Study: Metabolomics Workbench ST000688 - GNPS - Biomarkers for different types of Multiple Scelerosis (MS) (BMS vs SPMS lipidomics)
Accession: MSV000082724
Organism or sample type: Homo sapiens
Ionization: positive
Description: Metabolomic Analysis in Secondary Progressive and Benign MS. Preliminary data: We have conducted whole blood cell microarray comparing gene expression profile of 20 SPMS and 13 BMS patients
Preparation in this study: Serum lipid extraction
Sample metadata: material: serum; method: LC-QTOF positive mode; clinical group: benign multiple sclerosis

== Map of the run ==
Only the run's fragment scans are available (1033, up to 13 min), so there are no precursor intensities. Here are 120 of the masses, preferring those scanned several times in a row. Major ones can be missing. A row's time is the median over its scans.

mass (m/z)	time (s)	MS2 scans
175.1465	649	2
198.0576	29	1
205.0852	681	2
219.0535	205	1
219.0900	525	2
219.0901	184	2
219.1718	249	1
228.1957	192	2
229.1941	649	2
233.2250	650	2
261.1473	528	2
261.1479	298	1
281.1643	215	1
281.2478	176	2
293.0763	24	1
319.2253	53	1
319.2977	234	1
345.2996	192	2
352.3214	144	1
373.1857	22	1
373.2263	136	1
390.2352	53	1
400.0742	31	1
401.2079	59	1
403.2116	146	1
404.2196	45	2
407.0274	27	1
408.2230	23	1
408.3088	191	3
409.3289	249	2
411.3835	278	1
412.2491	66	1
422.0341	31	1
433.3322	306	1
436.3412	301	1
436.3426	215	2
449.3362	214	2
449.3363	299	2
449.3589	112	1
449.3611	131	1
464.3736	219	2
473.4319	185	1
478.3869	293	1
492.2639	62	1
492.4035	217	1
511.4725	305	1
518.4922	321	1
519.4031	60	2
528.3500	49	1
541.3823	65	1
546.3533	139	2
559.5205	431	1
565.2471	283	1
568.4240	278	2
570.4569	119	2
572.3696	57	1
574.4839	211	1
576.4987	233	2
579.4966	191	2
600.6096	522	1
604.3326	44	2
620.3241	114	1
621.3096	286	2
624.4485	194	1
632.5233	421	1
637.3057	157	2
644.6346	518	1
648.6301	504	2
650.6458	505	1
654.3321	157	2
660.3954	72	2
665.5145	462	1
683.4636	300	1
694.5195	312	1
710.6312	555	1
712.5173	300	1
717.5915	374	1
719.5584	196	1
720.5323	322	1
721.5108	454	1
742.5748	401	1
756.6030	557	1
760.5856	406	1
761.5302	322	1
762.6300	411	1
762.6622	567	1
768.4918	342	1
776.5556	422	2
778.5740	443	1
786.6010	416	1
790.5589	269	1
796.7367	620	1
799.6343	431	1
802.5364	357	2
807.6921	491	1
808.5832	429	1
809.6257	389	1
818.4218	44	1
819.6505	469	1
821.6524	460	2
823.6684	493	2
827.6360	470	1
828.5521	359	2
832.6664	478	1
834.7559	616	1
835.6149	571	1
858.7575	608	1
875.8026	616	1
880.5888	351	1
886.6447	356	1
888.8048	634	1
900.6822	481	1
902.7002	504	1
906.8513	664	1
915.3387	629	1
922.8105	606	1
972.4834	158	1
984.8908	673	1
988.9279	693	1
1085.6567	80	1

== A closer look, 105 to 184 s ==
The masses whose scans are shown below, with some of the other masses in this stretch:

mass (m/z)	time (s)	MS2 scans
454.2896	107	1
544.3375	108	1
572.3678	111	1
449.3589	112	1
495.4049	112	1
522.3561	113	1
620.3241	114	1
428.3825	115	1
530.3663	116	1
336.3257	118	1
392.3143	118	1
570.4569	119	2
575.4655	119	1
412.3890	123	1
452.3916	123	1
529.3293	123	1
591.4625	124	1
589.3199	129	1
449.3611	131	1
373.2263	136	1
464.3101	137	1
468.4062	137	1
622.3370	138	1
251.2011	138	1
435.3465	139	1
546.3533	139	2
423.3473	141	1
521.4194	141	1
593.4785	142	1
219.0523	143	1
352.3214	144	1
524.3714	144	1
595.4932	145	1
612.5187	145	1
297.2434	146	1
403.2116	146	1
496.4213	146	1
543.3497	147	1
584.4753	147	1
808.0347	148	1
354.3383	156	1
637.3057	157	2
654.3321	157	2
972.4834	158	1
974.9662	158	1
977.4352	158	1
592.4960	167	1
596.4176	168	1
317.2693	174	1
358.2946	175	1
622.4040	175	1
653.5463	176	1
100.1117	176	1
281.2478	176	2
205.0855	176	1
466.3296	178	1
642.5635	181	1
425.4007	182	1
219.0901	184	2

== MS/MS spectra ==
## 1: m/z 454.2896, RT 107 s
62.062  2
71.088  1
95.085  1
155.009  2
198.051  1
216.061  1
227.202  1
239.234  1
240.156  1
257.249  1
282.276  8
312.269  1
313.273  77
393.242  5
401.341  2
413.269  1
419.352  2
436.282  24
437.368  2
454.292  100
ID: C21H44NO7P, [M+H]+: LPE 16:0 or an isomer (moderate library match).
Peaks:
  95.085: C7H11+
  155.009: C3H8O5P+
  198.051: C5H13NO5P+
  282.276: C18H36NO+
  313.273: C19H37O3+
  454.292: C21H45NO7P+ (precursor)

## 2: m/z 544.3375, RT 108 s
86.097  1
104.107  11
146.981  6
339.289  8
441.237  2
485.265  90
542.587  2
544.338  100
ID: Probably LPC 18:1, C26H52NO7P, as [M+Na]+. This ion alone may not settle the call.
Peaks:
  104.107: C5H14NO+
  146.981: C2H5NaO4P+
  339.289: C21H39O3+
  485.265: C23H43NaO7P+ (C3H9N lost)
  544.338: C26H52NNaO7P+ (precursor)

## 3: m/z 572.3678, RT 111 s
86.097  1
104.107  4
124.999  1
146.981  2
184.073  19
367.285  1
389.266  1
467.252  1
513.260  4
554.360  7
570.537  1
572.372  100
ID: Tentative composition C30H55NO7P+.
Peaks:
  104.107: C5H14NO+
  184.073: C5H15NO4P+
  367.285: C22H39O4+
  554.360: C30H53NO6P+ (H2O lost)
  572.372: C30H55NO7P+ (precursor)

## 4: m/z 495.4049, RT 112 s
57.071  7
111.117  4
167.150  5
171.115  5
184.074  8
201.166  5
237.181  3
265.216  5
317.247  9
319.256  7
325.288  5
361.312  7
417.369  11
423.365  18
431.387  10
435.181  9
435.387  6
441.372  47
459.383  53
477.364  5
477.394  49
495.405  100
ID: Losses from the precursor: H2O to 477.394, 2 H2O to 459.383, 3 H2O to 441.372, CH2O2 + H2O to 431.387. Fragments with one fitting formula: 111.117 C8H15+. No confident formula. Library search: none.

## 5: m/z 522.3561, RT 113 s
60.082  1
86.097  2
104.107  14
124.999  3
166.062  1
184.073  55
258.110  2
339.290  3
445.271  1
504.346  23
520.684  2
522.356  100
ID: Elutes with scan 2, and the two masses fit one molecule, C26H52NO7P, as [M+Na]+ there and [M+H]+ here. lysophosphatidylcholine; LPC 18:1; C26H52NO7P; [M+H]+. Double-bond position and branching are not determined.
Peaks:
  86.097: C5H12N+
  104.107: C5H14NO+
  124.999: C2H6O4P+
  184.073: C5H15NO4P+
  339.290: C21H39O3+
  504.346: C26H51NO6P+ (H2O lost)
  522.356: C26H53NO7P+ (precursor)

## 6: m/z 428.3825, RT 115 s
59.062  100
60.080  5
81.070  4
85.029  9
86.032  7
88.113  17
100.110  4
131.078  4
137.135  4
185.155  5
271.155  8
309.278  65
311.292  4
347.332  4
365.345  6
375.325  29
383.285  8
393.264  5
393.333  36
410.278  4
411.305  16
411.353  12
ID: Losses from the precursor: NH3 to 411.353. Fragments with one fitting formula: 88.113 C5H14N+, 85.029 C4H5O2+. No confident formula. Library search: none.

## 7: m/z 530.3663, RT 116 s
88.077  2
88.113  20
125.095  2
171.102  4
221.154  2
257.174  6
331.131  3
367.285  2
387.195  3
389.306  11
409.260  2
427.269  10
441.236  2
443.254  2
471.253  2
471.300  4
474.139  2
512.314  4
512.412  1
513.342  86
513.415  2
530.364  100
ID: Tentative composition C28H52NO8+.
Peaks:
  171.102: C9H15O3+
  257.174: C14H25O4+
  389.306: C25H41O3+
  427.269: C23H39O7+
  513.342: C28H49O8+ (NH3 lost)
  530.364: C28H52NO8+ (precursor)

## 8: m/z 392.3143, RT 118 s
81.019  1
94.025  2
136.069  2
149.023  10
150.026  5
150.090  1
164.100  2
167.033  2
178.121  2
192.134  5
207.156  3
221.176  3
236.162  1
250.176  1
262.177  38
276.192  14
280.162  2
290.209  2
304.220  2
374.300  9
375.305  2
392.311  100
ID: Ranked ion formulas (unconfirmed): C19H42N3O5+ 0.26. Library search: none.

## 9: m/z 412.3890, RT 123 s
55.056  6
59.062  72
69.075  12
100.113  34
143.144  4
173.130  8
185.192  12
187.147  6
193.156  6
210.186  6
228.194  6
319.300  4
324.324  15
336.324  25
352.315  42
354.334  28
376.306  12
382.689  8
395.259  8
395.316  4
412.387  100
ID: Fragments with one fitting formula: 143.144 C9H19O+, 100.113 C6H14N+. No confident formula. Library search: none.

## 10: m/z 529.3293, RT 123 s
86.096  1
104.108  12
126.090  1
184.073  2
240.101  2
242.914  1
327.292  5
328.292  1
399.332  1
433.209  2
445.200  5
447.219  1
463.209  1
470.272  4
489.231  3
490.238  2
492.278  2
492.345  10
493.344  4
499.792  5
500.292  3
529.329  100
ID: Fragments with one fitting formula: 104.108 C5H14NO+, 86.096 C5H12N+. No confident formula. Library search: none.

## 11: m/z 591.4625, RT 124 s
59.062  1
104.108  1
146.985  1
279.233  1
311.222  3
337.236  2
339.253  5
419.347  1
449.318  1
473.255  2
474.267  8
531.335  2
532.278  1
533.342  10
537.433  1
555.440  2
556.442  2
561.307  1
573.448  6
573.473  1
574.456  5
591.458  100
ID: Losses from the precursor: H2O to 573.448, 2 H2O to 555.440. Fragments with one fitting formula: 104.108 C5H14NO+. No confident formula. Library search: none.

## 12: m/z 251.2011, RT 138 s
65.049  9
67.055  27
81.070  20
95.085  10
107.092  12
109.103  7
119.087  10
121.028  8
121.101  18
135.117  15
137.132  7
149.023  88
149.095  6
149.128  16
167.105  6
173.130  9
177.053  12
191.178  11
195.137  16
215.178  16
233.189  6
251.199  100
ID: Tentative composition C16H27O2+.

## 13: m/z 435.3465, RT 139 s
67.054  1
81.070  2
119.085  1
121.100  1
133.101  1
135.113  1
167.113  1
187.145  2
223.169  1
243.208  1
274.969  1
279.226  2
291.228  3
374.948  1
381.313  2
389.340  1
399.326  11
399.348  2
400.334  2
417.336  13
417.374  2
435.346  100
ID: Composition C27H47O4+; not identified further.
Peaks:
  67.054: C5H7+
  81.070: C6H9+
  119.085: C9H11+
  121.100: C9H13+
  133.101: C10H13+
  223.169: C14H23O2+
  381.313: C27H41O+ (3 H2O lost)
  389.340: C26H45O2+ (CH2O2 lost)
  399.326: C27H43O2+ (2 H2O lost)
  400.334: C27H44O2+•
  417.336: C27H45O3+ (H2O lost)
  435.346: C27H47O4+ (precursor)

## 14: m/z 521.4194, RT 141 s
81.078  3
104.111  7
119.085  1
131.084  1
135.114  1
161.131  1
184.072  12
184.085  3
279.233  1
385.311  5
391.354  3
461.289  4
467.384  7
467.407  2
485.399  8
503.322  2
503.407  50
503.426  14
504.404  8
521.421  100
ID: Losses from the precursor: H2O to 503.407, 2 H2O to 485.399, 3 H2O to 467.384. Ranked ion formulas (unconfirmed): C32H57O5+ 0.95. If right, neutral C32H56O5, [M+H]+. Assuming C32H57O5+: assigned product ions: 503.407 C32H55O4+, 485.399 C32H53O3+, 467.384 C32H51O2+, 391.354 C26H47O2+. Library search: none.

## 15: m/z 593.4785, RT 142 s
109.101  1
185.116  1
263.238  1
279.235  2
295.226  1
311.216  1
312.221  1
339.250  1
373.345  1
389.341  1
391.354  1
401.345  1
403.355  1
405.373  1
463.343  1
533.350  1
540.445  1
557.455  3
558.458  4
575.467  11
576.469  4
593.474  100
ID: Composition C36H65O6+; not identified further. Class: Fatty Acyls.
Peaks:
  109.101: C8H13+
  185.116: C10H17O3+
  263.238: C18H31O+
  295.226: C18H31O3+
  339.250: C20H35O4+
  373.345: C26H45O+
  389.341: C26H45O2+
  391.354: C26H47O2+
  403.355: C27H47O2+
  405.373: C27H49O2+
  463.343: C28H47O5+
  557.455: C36H61O4+ (2 H2O lost)
  575.467: C36H63O5+ (H2O lost)
  593.474: C36H65O6+ (precursor)

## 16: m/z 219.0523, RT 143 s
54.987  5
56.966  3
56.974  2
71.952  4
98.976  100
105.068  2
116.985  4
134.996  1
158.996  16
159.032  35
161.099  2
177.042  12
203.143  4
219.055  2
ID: Reads as metal adduct ion.

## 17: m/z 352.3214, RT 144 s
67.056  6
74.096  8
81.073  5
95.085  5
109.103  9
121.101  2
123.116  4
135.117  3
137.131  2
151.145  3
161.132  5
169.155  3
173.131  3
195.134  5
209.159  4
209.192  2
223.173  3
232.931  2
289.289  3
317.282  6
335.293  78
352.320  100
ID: Composition C22H42NO2+; not identified further.
Peaks:
  95.085: C7H11+
  123.116: C9H15+
  135.117: C10H15+
  161.132: C12H17+
  317.282: C22H37O+ (H2O + NH3 lost)
  335.293: C22H39O2+ (NH3 lost)
  352.320: C22H42NO2+ (precursor)

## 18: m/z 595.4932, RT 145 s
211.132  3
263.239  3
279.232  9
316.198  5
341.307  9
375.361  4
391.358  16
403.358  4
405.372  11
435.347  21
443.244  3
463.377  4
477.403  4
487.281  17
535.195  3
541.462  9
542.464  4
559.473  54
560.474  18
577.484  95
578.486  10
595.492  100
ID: Composition C36H67O6+; not identified further.
Peaks:
  279.232: C18H31O2+
  391.358: C26H47O2+
  403.358: C27H47O2+
  405.372: C27H49O2+
  435.347: C27H47O4+
  541.462: C36H61O3+ (3 H2O lost)
  559.473: C36H63O4+ (2 H2O lost)
  577.484: C36H65O5+ (H2O lost)
  595.492: C36H67O6+ (precursor)

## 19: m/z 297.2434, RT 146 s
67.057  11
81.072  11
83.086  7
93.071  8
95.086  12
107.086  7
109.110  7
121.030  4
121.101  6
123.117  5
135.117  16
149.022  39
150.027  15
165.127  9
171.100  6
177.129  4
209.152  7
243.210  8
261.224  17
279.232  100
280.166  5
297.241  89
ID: Composition C18H33O3+; not identified further.
Peaks:
  83.086: C6H11+
  95.086: C7H11+
  107.086: C8H11+
  121.101: C9H13+
  123.117: C9H15+
  135.117: C10H15+
  165.127: C11H17O+
  209.152: C13H21O2+ (C5H12O lost)
  243.210: C18H27+ (3 H2O lost)
  279.232: C18H31O2+ (H2O lost)
  297.241: C18H33O3+ (precursor)

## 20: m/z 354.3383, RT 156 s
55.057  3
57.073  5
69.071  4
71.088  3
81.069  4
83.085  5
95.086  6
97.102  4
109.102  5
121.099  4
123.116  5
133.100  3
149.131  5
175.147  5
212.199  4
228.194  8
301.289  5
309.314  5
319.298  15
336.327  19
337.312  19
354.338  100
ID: Composition C22H44NO2+; not identified further.
Peaks:
  69.071: C5H9+
  81.069: C6H9+
  83.085: C6H11+
  95.086: C7H11+
  97.102: C7H13+
  123.116: C9H15+
  133.100: C10H13+
  149.131: C11H17+
  175.147: C13H19+
  212.199: C13H26NO+
  228.194: C13H26NO2+
  301.289: C22H37+ (2 H2O + NH3 lost)
  309.314: C21H41O+ (CH3NO lost)
  319.298: C22H39O+ (H2O + NH3 lost)
  336.327: C22H42NO+ (H2O lost)
  337.312: C22H41O2+ (NH3 lost)
  354.338: C22H44NO2+ (precursor)

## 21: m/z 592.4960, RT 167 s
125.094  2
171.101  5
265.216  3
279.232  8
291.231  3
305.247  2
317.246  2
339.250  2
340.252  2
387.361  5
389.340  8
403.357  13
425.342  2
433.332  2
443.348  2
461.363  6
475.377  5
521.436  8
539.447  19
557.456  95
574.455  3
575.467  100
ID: Ion C36H66NO5+, likely [M+NH4]+ of C36H62O5; structure open.
Peaks:
  171.101: C9H15O3+
  279.232: C18H31O2+
  387.361: C27H47O+
  389.340: C26H45O2+
  403.357: C27H47O2+
  461.363: C29H49O4+
  475.377: C30H51O4+
  521.436: C36H57O2+
  539.447: C36H59O3+ (2 H2O + NH3 lost)
  557.456: C36H61O4+ (H2O + NH3 lost)
  575.467: C36H63O5+ (NH3 lost)

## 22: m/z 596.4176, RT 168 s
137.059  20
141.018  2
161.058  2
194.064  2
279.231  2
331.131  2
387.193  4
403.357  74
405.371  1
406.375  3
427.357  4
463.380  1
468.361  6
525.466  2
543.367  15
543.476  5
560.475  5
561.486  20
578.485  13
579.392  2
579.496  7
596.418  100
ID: Ion C33H58NO8+, likely [M+NH4]+ of C33H54O8; structure open.
Peaks:
  137.059: C8H9O2+
  403.357: C27H47O2+
  427.357: C29H47O2+
  543.367: C33H51O6+ (2 H2O + NH3 lost)
  596.418: C33H58NO8+ (precursor)

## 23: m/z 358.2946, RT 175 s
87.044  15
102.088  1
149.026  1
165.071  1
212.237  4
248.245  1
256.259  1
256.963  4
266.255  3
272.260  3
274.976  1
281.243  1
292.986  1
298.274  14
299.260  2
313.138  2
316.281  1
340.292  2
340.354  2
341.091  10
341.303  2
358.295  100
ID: Composition C20H40NO4+; not identified further.
Peaks:
  87.044: C4H7O2+
  212.237: C14H30N+
  272.260: C16H34NO2+ (C4H6O2 lost)
  298.274: C18H36NO2+ (C2H4O2 lost)
  358.295: C20H40NO4+ (precursor)

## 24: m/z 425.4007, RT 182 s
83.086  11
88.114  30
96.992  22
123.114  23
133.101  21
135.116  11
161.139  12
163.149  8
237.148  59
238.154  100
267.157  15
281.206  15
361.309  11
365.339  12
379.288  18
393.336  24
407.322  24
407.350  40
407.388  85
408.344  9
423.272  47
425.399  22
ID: Tentative composition C27H53O3+. This scan alone may not settle the call.

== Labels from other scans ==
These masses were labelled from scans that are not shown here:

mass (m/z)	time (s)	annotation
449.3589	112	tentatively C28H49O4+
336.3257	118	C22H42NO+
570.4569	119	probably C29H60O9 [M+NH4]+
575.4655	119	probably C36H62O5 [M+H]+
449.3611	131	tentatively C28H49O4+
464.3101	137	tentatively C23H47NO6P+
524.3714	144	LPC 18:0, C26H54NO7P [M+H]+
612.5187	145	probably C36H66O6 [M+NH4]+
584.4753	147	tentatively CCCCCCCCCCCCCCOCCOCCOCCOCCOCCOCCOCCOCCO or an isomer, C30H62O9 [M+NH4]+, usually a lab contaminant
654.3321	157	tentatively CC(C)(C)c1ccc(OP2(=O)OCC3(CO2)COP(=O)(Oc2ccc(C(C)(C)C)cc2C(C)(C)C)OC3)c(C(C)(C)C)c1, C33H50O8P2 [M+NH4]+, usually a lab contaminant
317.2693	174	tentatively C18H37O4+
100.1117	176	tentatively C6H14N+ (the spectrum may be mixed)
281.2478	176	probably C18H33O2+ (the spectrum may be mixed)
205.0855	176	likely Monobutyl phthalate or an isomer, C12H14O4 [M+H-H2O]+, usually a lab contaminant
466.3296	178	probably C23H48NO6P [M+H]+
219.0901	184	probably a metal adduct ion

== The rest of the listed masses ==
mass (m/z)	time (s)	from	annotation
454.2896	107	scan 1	tentatively LPE 16:0 or an isomer, C21H44NO7P [M+H]+
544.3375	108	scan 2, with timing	probably [M+Na]+ of the molecule that gives 522.3561 (LPC 18:1)
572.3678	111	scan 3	tentatively C30H55NO7P+
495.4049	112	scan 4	unknown
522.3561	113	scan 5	LPC 18:1, C26H52NO7P [M+H]+
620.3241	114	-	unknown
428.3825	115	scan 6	unknown
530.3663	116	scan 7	tentatively C28H52NO8+
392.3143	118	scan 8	unknown
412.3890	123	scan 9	unknown
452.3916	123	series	probably a PEG-type polymer or detergent, in a series with steps of C2H4O
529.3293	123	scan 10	unknown
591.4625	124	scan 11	unknown
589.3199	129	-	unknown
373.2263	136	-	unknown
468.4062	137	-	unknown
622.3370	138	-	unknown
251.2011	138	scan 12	tentatively C16H27O2+
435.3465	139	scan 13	C27H47O4+
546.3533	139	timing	probably [M+Na]+ of the molecule that gives 524.3714 (LPC 18:0)
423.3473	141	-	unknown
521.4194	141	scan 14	unknown
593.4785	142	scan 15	C36H65O6+
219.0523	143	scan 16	probably a metal adduct ion
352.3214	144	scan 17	C22H42NO2+
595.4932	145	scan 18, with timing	probably [M+H]+ of the molecule that gives 612.5187 (C36H66O6)
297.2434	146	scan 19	C18H33O3+
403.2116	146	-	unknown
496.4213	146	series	probably a PEG-type polymer or detergent, in a series with steps of C2H4O
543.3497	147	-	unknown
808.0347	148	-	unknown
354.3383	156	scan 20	C22H44NO2+
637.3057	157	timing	probably [M+H]+ of the molecule that gives 654.3321 (C33H50O8P2), usually a lab contaminant
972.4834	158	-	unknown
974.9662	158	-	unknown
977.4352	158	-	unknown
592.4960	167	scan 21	probably C36H62O5 [M+NH4]+
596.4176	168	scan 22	probably C33H54O8 [M+NH4]+
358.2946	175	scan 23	C20H40NO4+
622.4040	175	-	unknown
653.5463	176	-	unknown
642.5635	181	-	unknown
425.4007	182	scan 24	tentatively C27H53O3+

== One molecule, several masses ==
- At 113 s, 2 masses probably come from one molecule, LPC 18:1 (C26H52NO7P): 522.3561 [M+H]+ and 544.3375 [M+Na]+.
- At 144 s, 2 masses probably come from one molecule, LPC 18:0 (C26H54NO7P): 524.3714 [M+H]+ and 546.3533 [M+Na]+.
- At 145 s, 2 masses probably come from one molecule, C36H66O6: 612.5187 [M+NH4]+ and 595.4932 [M+H]+.
- At 157 s, 2 masses probably come from one molecule, tentatively CC(C)(C)c1ccc(OP2(=O)OCC3(CO2)COP(=O)(Oc2ccc(C(C)(C)C)cc2C(C)(C)C)OC3)c(C(C)(C)C)c1 (C33H50O8P2), usually a lab contaminant: 654.3321 [M+NH4]+ and 637.3057 [M+H]+.